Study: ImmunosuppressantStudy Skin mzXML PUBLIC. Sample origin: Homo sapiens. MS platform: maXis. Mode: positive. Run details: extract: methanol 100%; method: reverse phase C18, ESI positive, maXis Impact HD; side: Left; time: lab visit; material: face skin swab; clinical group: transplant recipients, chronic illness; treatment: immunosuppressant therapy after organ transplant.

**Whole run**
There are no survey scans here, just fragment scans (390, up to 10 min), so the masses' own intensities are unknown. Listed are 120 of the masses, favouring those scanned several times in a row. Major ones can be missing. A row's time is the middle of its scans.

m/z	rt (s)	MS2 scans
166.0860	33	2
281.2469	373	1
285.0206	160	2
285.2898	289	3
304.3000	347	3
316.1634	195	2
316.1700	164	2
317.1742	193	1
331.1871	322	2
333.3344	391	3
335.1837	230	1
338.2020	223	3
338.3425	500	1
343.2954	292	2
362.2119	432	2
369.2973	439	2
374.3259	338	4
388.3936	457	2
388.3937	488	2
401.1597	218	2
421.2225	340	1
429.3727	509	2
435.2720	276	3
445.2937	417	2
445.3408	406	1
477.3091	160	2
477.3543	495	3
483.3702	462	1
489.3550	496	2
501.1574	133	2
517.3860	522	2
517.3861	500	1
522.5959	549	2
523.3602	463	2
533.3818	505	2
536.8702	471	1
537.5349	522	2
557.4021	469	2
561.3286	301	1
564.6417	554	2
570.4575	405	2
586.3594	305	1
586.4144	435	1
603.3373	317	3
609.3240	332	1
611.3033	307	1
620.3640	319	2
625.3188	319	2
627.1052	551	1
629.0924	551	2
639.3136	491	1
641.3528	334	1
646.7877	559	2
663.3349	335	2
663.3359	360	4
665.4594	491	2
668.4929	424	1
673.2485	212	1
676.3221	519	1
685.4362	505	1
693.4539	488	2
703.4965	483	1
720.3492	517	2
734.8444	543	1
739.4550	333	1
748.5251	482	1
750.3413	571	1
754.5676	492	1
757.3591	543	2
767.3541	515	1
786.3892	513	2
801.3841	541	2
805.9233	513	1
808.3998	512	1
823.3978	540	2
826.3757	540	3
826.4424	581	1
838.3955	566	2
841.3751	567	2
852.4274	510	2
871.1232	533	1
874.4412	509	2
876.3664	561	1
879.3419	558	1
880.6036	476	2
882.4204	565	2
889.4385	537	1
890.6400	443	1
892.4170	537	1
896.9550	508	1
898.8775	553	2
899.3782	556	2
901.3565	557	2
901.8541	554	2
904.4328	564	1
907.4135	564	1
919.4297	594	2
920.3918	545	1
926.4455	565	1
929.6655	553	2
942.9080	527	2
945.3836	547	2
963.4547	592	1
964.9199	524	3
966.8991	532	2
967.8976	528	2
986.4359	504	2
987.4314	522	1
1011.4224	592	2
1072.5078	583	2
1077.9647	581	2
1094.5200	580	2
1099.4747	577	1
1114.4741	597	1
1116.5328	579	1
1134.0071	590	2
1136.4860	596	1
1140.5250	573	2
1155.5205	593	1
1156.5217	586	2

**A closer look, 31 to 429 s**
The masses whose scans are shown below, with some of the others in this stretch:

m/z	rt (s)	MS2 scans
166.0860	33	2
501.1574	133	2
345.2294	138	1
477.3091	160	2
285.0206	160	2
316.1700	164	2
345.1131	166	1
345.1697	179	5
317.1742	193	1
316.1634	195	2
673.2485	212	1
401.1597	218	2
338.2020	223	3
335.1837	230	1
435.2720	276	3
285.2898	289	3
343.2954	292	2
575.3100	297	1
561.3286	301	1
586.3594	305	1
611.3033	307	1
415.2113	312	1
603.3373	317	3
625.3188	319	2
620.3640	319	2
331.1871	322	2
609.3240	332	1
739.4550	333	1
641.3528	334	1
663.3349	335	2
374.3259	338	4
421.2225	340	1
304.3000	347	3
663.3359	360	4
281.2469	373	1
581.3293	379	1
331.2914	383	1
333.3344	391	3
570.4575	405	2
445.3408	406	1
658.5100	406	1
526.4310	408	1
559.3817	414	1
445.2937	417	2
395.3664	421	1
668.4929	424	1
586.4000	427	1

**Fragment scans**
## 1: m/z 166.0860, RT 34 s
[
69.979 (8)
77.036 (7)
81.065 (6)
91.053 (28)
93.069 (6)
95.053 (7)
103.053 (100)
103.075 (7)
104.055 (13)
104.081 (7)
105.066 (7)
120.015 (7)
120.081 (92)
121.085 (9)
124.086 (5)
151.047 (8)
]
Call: [M+H]+ of C9H11NO2, probably Phenylalanine, NC(Cc1ccccc1)C(=O)O. Class: Carboxylic acids and derivatives. A better scan would help confirm this.
Possible structures for C9H11NO2 [M+H]+ (probability): Phenylalanine, NC(Cc1ccccc1)C(=O)O: 85% | none of these: 15%
Annotated peaks: m/z 120.081 C8H10N+ phenylalanine immonium | m/z 103.053 C8H7+ loss of CH5NO2 | m/z 93.069 C7H9+ loss of C2H3NO2

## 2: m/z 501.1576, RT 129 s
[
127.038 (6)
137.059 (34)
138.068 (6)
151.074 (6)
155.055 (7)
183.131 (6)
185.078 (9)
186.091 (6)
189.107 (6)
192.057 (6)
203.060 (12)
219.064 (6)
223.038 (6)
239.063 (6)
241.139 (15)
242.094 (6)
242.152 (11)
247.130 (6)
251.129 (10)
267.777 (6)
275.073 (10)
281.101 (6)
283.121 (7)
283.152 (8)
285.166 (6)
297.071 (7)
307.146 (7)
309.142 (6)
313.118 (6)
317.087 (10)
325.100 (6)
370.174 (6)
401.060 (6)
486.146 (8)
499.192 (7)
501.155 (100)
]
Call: Best ion formula, uncertain: C20H30NaO13+. A better scan would help confirm this.

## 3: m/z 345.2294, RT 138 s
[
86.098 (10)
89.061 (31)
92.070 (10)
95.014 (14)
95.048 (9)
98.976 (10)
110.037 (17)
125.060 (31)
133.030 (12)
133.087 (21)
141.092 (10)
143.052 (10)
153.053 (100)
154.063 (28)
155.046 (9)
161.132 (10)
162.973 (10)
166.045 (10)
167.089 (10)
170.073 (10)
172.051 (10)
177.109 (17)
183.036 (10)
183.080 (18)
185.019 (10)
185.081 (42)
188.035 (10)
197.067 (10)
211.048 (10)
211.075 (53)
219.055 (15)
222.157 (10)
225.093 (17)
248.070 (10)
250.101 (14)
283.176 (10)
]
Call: By mass alone: 161.132 C12H17+, 141.092 C8H13O2+, 125.060 C7H9O2+, 89.061 C4H9O2+.

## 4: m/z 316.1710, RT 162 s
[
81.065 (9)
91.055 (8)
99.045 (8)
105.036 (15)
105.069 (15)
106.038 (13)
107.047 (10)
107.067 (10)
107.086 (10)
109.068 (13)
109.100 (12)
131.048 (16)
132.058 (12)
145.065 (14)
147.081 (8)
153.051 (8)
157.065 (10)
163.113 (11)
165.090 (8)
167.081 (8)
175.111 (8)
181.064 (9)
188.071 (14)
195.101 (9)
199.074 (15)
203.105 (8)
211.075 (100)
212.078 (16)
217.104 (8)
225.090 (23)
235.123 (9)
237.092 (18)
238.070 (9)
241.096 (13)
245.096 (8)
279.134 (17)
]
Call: By mass alone: 163.113 C11H15O+, 107.086 C8H11+, 105.069 C8H9+, 91.055 C7H7+.

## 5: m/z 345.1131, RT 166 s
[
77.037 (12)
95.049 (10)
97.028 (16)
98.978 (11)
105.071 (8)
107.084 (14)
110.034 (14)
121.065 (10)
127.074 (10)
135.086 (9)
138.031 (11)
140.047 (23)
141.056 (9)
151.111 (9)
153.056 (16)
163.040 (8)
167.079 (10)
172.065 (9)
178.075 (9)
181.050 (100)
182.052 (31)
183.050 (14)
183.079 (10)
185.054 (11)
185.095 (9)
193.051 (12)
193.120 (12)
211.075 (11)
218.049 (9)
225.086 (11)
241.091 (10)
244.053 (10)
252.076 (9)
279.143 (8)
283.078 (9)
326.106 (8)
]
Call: By mass alone: 110.034 C4H4N3O+, 105.071 C8H9+.

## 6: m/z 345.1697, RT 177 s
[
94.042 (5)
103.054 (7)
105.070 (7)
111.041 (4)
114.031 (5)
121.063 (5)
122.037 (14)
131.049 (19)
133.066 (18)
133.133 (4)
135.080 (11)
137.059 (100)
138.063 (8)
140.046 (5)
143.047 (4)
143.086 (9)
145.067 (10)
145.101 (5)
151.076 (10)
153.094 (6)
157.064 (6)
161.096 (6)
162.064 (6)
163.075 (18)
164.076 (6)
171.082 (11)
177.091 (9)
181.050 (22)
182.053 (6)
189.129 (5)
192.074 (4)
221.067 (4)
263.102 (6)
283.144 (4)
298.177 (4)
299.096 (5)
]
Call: Ion C20H25O5+, likely [M+H]+ of C20H24O5; structure open.
Possible structures (probability): 3,4-Divanillyltetrahydrofuran, COc1cc(CC2COCC2Cc2ccc(O)c(OC)c2)ccc1O as [M+H]+: 41% | Secoisolariciresinol, COc1cc(CC(CO)C(CO)Cc2ccc(O)c(OC)c2)ccc1O as [M+H-H2O]+: 15% | C=C(Cc1ccc(O)c(OC)c1)C(CO)Cc1ccc(O)c(OC)c1 as [M+H]+: 5% | CC=Cc1cc(OC)c(O)c(C(CO)Cc2ccc(O)c(OC)c2)c1 as [M+H]+: 3% | none of these: 36%
Annotated peaks: m/z 181.050 C9H9O4+ loss of C11H16O | m/z 177.091 C11H13O2+ loss of C9H12O3 | m/z 161.096 C11H13O+ loss of C9H12O4 | m/z 157.064 C11H9O+ loss of C9H16O4 | m/z 151.076 C9H11O2+ loss of C11H14O3 | m/z 145.101 C11H13+ | m/z 143.086 C11H11+ | m/z 137.059 C8H9O2+ | m/z 135.080 C9H11O+ | m/z 133.066 C9H9O+ | m/z 131.049 C9H7O+ | m/z 105.070 C8H9+ | m/z 103.054 C8H7+

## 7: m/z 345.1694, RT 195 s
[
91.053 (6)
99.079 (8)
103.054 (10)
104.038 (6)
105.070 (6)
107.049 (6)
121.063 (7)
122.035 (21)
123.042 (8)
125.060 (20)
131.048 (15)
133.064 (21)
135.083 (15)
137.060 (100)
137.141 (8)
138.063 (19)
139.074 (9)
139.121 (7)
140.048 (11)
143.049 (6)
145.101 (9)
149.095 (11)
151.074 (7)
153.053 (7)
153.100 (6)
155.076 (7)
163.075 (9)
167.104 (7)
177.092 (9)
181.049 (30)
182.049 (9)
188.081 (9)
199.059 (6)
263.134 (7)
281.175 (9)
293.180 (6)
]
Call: Ion C20H25O5+, likely [M+H]+ of C20H24O5; structure open.
Possible structures (probability): 3,4-Divanillyltetrahydrofuran, COc1cc(CC2COCC2Cc2ccc(O)c(OC)c2)ccc1O as [M+H]+: 7% | Secoisolariciresinol, COc1cc(CC(CO)C(CO)Cc2ccc(O)c(OC)c2)ccc1O as [M+H-H2O]+: 7% | COc1cc(CC2(Cc3ccc(O)c(OC)c3)CCCO2)ccc1O as [M+H]+: 4% | C=CCC1CC2(C(C)Cc3ccc(OC)c(O)c3)OCOC2=CC1=O as [M+H]+: 4% | none of these: 78%
Annotated peaks: m/z 199.059 C9H11O5+ loss of C11H14 | m/z 181.049 C9H9O4+ loss of C11H16O | m/z 149.095 C10H13O+ loss of C10H12O4 | m/z 145.101 C11H13+ | m/z 143.049 C10H7O+ | m/z 137.060 C8H9O2+ | m/z 133.064 C9H9O+ | m/z 125.060 C7H9O2+ | m/z 107.049 C7H7O+ | m/z 105.070 C8H9+ | m/z 103.054 C8H7+ | m/z 91.053 C7H7+

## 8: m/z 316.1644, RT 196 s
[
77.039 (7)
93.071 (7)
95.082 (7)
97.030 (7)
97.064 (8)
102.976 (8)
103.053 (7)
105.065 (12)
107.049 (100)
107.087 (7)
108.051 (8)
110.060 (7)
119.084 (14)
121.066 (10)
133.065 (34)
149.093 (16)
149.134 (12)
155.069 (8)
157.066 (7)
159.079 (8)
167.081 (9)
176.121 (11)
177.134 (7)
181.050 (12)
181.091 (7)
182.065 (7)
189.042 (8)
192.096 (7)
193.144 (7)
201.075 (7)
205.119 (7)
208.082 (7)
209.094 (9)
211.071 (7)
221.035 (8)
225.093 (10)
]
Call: By mass alone: 105.065 C3H9N2O2+, 93.071 C7H9+, 77.039 C6H5+.

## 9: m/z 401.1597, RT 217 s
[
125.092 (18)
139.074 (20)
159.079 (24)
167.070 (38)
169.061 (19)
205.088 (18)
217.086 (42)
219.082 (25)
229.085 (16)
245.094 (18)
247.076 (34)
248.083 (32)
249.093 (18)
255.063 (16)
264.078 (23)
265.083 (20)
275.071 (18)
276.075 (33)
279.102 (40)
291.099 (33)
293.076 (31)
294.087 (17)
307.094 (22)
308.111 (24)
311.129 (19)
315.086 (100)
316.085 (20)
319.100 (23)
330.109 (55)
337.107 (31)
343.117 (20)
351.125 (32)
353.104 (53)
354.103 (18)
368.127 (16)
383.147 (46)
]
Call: Composition C22H25O7+; not identified further.
Annotated peaks: m/z 383.147 C22H23O6+ loss of H2O | m/z 368.127 C21H20O6+• | m/z 353.104 C20H17O6+ | m/z 351.125 C21H19O5+ | m/z 343.117 C19H19O6+ loss of C3H6O | m/z 337.107 C20H17O5+ | m/z 330.109 C18H18O6+• | m/z 315.086 C17H15O6+ loss of C5H10O | m/z 311.129 C19H19O4+ loss of C3H6O3 | m/z 294.087 C18H14O4+• | m/z 279.102 C18H15O3+ loss of C4H10O4 | m/z 264.078 C17H12O3+• | m/z 249.093 C17H13O2+ loss of C5H12O5 | m/z 248.083 C17H12O2+• | m/z 229.085 C14H13O3+ loss of C8H12O4 | m/z 217.086 C13H13O3+ loss of C9H12O4 | m/z 167.070 C9H11O3+

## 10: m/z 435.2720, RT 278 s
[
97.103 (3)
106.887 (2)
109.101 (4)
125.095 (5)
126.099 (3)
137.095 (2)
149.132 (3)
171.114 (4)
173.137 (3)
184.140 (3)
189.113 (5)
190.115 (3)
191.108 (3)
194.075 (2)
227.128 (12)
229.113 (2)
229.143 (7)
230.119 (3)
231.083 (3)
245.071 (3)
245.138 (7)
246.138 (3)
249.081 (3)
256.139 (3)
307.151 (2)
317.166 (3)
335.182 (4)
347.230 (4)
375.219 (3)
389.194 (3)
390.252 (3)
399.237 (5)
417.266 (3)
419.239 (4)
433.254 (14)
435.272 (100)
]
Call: Losses from the precursor: CH3NO to 390.252. By mass alone: 149.132 C11H17+, 109.101 C8H13+.

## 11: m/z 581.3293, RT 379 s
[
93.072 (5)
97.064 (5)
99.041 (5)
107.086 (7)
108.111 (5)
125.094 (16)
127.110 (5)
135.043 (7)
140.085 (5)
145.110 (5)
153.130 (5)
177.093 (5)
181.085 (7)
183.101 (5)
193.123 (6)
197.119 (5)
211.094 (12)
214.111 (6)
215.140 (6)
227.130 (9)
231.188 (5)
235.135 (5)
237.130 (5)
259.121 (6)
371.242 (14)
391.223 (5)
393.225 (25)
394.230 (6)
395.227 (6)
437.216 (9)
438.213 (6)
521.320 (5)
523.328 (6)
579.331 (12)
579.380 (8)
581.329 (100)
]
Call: Best ion formula, uncertain: C29H50NaO10+. A better scan would help confirm this.

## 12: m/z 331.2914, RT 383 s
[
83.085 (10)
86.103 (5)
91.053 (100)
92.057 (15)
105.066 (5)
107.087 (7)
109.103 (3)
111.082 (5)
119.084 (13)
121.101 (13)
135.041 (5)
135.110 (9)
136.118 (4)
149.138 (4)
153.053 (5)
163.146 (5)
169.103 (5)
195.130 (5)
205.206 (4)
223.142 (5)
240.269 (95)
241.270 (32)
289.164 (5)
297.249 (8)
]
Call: By mass alone: 121.101 C9H13+, 107.087 C8H11+, 83.085 C6H11+.

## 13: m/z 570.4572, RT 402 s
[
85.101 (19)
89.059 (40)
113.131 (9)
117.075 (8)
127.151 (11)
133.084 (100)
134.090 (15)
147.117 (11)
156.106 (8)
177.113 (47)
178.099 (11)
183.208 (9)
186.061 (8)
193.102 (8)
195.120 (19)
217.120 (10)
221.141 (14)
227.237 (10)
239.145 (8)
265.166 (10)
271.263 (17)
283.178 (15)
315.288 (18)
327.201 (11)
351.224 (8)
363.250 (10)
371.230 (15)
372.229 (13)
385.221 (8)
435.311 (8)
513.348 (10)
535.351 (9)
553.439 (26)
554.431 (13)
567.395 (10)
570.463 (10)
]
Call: Composition C29H64NO9+; not identified further. A better scan would help confirm this.

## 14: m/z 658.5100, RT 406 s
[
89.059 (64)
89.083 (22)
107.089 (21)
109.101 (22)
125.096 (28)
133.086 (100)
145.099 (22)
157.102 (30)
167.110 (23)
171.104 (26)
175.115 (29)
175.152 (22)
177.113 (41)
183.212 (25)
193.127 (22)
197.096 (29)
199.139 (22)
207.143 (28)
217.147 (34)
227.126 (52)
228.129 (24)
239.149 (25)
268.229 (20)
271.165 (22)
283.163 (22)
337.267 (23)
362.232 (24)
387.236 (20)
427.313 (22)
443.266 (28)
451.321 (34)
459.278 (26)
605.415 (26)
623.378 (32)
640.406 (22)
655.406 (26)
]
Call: Best ion formula, uncertain: C33H72NO11+.

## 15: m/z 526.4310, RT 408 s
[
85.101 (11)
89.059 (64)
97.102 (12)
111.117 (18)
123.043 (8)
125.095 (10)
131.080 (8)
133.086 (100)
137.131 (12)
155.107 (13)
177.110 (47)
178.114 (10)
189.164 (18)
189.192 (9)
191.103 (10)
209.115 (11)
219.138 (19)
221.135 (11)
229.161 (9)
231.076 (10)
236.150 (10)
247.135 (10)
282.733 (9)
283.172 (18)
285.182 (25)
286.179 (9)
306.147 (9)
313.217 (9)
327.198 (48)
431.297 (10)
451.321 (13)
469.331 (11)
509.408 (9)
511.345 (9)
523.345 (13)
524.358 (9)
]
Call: Best ion formula, uncertain: C27H60NO8+. A better scan would help confirm this.
Annotated peaks: m/z 509.408 C27H57O8+ loss of NH3 | m/z 236.150 C10H22NO5+ | m/z 219.138 C14H19O2+ | m/z 189.164 C14H21+ | m/z 155.107 C9H15O2+ | m/z 111.117 C8H15+ | m/z 97.102 C7H13+ | m/z 85.101 C6H13+

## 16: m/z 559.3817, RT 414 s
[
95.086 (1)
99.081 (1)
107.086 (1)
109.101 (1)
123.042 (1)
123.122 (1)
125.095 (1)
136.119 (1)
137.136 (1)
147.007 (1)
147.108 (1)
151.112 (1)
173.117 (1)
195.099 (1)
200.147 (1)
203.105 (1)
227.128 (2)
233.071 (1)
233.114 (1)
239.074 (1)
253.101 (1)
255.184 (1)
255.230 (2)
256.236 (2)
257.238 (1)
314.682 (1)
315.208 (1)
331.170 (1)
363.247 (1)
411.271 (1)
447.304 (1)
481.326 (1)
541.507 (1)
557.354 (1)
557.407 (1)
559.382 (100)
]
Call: Best ion formula, uncertain: C28H56NaO9+. This ion alone may not settle the call.

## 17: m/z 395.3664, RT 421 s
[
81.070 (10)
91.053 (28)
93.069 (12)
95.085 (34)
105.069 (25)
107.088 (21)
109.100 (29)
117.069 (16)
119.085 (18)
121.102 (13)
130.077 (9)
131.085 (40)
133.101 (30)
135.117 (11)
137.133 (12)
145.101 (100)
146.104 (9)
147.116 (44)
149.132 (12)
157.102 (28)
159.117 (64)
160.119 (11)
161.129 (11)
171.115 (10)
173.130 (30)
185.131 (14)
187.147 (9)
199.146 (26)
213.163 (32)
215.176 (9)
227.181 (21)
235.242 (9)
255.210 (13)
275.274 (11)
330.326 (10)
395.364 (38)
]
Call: Best ion formula, uncertain: C29H47+. Class: Steroids and steroid derivatives.
Possible structures (probability): Ikshusterol, CCC(CCC(C)C1CCC2C3C(O)C=C4CC(O)CCC4(C)C3CCC12C)C(C)C as [M+H-2H2O]+: 19% | Stigmast-4-ene-3,6-diol, CCC(CCC(C)C1CCC2C3CC(O)C4=CC(O)CCC4(C)C3CCC12C)C(C)C as [M+H-2H2O]+: 4% | CCC(CCC(C)C1CCC2C3C=CC4=CC=CCC4(C)C3CCC12C)C(C)C as [M+H]+: 4% | none of these: 73%
Annotated peaks: m/z 395.364 C29H47+ precursor | m/z 275.274 C20H35+ loss of C9H12 | m/z 255.210 C19H27+ loss of C10H20 | m/z 235.242 C17H31+ loss of C12H16 | m/z 227.181 C17H23+ loss of C12H24 | m/z 213.163 C16H21+ loss of C13H26 | m/z 187.147 C14H19+ | m/z 159.117 C12H15+ | m/z 157.102 C12H13+ | m/z 149.132 C11H17+ | m/z 147.116 C11H15+ | m/z 145.101 C11H13+ | m/z 137.133 C10H17+ | m/z 135.117 C10H15+ | m/z 131.085 C10H11+ | m/z 121.102 C9H13+ | m/z 119.085 C9H11+ | m/z 105.069 C8H9+ | m/z 95.085 C7H11+ | m/z 93.069 C7H9+ | m/z 81.070 C6H9+

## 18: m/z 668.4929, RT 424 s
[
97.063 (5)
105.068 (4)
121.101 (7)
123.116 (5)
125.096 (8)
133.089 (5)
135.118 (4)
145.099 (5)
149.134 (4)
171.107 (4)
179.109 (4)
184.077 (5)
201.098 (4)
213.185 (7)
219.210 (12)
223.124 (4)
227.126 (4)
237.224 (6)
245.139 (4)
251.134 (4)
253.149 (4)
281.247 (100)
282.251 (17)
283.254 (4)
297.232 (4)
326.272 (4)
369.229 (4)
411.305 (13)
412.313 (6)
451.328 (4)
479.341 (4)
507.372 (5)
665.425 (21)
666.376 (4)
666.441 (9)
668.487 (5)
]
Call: By mass alone: 123.116 C9H15+, 121.101 C9H13+.

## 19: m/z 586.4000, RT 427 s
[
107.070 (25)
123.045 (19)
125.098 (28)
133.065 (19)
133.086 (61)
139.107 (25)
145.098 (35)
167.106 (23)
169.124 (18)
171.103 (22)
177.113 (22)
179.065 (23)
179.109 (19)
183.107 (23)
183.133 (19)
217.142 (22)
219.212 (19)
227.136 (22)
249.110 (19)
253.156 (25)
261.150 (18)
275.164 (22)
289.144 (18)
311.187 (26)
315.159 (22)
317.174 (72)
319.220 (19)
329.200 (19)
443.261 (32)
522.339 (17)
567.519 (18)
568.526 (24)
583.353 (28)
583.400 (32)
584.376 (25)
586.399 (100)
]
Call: By mass alone: 171.103 C9H15O3+, 123.045 C7H7O2+, 107.070 C4H11O3+.

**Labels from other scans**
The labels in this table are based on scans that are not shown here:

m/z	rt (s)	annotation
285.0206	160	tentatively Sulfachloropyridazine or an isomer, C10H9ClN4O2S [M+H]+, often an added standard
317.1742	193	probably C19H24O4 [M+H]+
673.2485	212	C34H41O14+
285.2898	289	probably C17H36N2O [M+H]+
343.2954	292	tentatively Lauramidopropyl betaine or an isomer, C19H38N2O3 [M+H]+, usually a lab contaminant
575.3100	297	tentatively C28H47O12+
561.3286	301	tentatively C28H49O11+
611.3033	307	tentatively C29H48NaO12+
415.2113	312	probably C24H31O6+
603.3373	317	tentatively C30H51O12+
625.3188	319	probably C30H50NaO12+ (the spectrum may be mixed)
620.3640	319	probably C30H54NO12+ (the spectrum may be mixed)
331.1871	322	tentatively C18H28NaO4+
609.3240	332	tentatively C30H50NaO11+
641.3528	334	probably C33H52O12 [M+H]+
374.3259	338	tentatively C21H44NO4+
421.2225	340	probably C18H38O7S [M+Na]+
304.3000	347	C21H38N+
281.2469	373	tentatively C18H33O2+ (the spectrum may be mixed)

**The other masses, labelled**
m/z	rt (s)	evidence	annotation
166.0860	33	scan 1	likely Phenylalanine, C9H11NO2 [M+H]+
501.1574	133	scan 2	tentatively C20H30NaO13+
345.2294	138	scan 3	unknown
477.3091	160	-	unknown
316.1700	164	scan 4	unknown
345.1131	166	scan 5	unknown
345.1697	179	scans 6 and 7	probably C20H24O5 [M+H]+
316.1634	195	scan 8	unknown
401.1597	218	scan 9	C22H25O7+
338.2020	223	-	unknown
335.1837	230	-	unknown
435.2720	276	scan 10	unknown
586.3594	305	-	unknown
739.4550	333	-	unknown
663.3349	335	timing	probably [M+Na]+ of the molecule that gives 641.3528 (C33H52O12)
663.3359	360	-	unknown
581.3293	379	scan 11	tentatively C29H50NaO10+
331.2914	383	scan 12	unknown
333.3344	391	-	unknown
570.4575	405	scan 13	probably C29H64NO9+
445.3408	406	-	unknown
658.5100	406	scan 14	tentatively C33H72NO11+
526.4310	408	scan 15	tentatively C27H60NO8+
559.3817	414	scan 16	tentatively C28H56NaO9+
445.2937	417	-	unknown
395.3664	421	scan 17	tentatively C29H47+
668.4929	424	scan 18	unknown
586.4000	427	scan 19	unknown

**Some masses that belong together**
- At 334 s, 2 masses probably come from one molecule, C33H52O12: 641.3528 [M+H]+ and 663.3349 [M+Na]+.